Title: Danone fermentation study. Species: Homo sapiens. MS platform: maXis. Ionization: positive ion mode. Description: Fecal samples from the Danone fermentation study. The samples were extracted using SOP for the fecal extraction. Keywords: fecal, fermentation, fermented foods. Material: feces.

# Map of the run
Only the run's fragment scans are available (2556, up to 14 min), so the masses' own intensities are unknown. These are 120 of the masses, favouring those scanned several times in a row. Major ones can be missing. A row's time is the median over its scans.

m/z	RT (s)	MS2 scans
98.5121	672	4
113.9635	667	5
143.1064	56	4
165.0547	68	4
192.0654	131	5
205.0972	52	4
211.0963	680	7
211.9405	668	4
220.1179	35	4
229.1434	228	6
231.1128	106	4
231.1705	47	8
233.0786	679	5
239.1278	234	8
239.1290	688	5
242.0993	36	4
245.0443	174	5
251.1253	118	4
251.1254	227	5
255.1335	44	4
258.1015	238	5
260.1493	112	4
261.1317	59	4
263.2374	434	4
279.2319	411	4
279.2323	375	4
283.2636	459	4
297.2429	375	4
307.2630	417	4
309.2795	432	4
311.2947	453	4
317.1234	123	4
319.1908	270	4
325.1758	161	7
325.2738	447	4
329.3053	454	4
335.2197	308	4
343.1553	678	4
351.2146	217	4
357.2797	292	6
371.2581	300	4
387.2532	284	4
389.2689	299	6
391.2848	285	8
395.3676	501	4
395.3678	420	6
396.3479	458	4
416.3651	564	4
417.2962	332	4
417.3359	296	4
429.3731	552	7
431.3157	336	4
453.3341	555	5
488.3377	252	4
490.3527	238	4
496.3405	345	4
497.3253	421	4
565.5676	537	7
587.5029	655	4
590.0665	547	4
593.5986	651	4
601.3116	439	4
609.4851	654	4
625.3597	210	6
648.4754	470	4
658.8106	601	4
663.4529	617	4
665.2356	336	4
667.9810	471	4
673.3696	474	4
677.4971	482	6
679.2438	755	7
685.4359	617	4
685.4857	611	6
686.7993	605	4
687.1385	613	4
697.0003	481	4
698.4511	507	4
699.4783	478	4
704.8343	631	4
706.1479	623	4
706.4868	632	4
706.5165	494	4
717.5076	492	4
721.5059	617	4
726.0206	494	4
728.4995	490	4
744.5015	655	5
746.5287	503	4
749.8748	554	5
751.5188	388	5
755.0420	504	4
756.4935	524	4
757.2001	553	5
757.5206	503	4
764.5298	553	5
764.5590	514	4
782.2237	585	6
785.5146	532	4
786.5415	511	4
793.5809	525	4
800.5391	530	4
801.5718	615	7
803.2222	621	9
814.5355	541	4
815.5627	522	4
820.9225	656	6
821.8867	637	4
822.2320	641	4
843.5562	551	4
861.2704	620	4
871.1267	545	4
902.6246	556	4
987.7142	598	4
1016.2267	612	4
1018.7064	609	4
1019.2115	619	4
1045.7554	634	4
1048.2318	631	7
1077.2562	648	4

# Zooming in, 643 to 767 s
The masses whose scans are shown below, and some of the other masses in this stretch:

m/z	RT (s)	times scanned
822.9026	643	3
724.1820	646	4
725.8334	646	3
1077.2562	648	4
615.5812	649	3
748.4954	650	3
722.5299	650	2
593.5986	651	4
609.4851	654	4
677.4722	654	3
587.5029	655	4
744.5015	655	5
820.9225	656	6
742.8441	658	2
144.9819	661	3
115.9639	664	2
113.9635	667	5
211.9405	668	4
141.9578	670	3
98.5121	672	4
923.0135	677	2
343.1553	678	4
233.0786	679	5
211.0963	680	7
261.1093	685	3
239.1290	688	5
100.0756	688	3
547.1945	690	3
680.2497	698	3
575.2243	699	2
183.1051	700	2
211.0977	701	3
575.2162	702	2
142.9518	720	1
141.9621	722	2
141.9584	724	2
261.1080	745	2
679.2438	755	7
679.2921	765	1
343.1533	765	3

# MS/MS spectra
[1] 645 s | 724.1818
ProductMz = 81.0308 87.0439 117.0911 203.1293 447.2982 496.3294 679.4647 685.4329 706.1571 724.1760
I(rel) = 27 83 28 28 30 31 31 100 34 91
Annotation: Fragments with one fitting formula: 117.0911 C6H13O2+, 87.0439 C4H7O2+.

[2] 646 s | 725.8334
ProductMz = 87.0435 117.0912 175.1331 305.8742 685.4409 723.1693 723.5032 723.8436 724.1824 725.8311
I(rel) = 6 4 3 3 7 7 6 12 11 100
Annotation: Fragments with one fitting formula: 117.0912 C6H13O2+, 87.0435 C4H7O2+.

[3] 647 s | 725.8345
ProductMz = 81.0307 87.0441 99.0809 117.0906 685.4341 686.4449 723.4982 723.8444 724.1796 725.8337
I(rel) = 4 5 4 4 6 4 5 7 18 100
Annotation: Fragments with one fitting formula: 99.0809 C6H11O+, 87.0441 C4H7O2+.

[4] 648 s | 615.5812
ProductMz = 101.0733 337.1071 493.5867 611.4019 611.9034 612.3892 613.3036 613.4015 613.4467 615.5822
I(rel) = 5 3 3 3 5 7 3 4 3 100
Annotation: Tentative composition C38H76N2NaO2+. Another ion of the same compound would help confirm this.

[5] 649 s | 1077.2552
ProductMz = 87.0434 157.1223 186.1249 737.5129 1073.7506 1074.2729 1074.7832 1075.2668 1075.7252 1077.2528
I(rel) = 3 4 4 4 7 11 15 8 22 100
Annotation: Fragments with one fitting formula: 157.1223 C9H17O2+, 87.0434 C4H7O2+.

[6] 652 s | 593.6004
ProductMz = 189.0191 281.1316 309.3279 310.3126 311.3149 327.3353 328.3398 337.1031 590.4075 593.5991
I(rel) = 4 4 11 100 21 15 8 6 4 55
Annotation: Tentative composition C38H77N2O2+. A better scan would help confirm this.

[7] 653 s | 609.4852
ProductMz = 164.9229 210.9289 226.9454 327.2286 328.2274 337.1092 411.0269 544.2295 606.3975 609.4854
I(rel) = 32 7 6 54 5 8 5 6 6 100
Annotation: Tentative composition C40H65O4+. A better scan would help confirm this.

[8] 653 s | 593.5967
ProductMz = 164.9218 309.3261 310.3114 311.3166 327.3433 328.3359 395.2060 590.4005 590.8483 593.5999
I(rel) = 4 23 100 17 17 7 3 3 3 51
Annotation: Tentatively CCCCCCCCCCCCCCCCCC(=O)NCCNC(=O)CCCCCCCCCCCCCCCCC or a related isomer (C38H76N2O2, [M+H]+). A better scan would help confirm this.
Assigned peaks: 309.3261 C20H41N2+; 310.3114 C20H40NO+; 593.5999 precursor

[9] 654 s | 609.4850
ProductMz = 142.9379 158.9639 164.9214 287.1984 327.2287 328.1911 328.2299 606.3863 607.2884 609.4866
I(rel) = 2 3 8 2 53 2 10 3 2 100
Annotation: Tentative composition C40H65O4+. A better scan would help confirm this.

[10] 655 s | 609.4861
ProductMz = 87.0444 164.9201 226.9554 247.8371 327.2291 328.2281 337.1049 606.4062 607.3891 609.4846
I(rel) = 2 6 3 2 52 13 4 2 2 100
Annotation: Tentative composition C40H65O4+. A better scan would help confirm this.

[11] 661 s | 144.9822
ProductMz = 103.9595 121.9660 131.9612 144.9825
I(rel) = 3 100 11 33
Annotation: Likely inorganic or metal-containing ion.

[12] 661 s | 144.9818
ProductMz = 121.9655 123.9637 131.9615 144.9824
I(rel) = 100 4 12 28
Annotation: Likely inorganic or metal-containing ion.

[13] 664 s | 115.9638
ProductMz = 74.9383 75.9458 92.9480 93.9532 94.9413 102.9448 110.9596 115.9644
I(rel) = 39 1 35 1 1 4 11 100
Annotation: Likely inorganic or metal-containing ion.

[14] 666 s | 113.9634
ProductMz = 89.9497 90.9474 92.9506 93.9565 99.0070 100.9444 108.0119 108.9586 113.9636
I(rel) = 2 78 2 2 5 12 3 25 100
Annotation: Likely inorganic or metal-containing ion.

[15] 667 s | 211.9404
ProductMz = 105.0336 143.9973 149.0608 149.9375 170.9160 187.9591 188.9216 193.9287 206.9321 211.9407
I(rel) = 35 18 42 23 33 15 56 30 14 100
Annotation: Likely inorganic or metal-containing ion.

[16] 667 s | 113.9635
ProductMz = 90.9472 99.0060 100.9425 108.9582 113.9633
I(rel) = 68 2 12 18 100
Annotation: Likely inorganic or metal-containing ion.

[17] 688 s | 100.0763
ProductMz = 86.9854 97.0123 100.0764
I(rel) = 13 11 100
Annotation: Tentative composition C5H10NO+. A better scan would help confirm this.

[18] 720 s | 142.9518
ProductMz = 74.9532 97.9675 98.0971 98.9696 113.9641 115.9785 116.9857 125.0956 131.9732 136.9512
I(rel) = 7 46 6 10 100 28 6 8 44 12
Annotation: Likely inorganic or metal-containing ion.

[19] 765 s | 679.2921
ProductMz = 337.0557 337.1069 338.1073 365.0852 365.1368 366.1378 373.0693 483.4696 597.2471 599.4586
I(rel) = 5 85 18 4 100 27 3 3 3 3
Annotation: Ranked ion formulas (unconfirmed): C29H47N2O16+ 0.67. Top candidate: [M+NH4]+ of C29H43NO16. If C29H47N2O16+: peaks explained: 365.1368 C22H21O5+, 337.1069 C20H17O5+, 337.0557 C15H13O9+.

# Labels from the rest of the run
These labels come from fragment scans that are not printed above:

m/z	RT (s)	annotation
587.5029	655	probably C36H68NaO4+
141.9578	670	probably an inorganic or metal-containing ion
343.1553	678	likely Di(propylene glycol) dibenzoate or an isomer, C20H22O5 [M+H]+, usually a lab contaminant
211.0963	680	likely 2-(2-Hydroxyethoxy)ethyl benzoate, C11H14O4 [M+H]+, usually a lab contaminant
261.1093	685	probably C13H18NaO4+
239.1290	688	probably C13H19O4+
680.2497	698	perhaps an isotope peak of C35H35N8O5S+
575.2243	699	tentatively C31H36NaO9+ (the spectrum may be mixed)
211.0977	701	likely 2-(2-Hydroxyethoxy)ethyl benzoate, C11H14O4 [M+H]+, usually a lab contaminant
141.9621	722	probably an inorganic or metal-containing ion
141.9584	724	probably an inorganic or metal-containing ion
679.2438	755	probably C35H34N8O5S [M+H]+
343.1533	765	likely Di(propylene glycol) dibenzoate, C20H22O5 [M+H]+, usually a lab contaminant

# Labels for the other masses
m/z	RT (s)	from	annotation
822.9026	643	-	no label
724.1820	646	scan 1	no label
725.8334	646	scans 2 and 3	no label
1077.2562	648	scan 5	no label
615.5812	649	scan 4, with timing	probably [M+Na]+ of the molecule that gives 593.5986 (C38H76N2O2), usually a lab contaminant
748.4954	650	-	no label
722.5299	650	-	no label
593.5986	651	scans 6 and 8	tentatively CCCCCCCCCCCCCCCCCC(=O)NCCNC(=O)CCCCCCCCCCCCCCCCC or an isomer, C38H76N2O2 [M+H]+, usually a lab contaminant
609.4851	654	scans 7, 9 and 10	tentatively C40H65O4+
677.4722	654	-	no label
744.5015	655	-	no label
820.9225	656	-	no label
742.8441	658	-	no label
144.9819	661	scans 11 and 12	probably an inorganic or metal-containing ion
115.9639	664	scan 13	probably an inorganic or metal-containing ion
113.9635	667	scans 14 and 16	probably an inorganic or metal-containing ion
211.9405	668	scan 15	probably an inorganic or metal-containing ion
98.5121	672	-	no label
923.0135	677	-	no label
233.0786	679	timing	probably [M+Na]+ of the molecule that gives 211.0963 (likely 2-(2-Hydroxyethoxy)ethyl benzoate), usually a lab contaminant
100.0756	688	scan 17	tentatively C5H10NO+
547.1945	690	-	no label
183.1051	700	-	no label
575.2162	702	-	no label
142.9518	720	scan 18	probably an inorganic or metal-containing ion
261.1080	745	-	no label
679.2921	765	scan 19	no label

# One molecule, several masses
- At 651 s, 2 masses probably come from one molecule, tentatively CCCCCCCCCCCCCCCCCC(=O)NCCNC(=O)CCCCCCCCCCCCCCCCC or an isomer (C38H76N2O2), usually a lab contaminant: 593.5986 [M+H]+ and 615.5812 [M+Na]+.
- At 680 s, 2 masses probably come from one molecule, likely 2-(2-Hydroxyethoxy)ethyl benzoate (C11H14O4), usually a lab contaminant: 211.0963 [M+H]+ and 233.0786 [M+Na]+.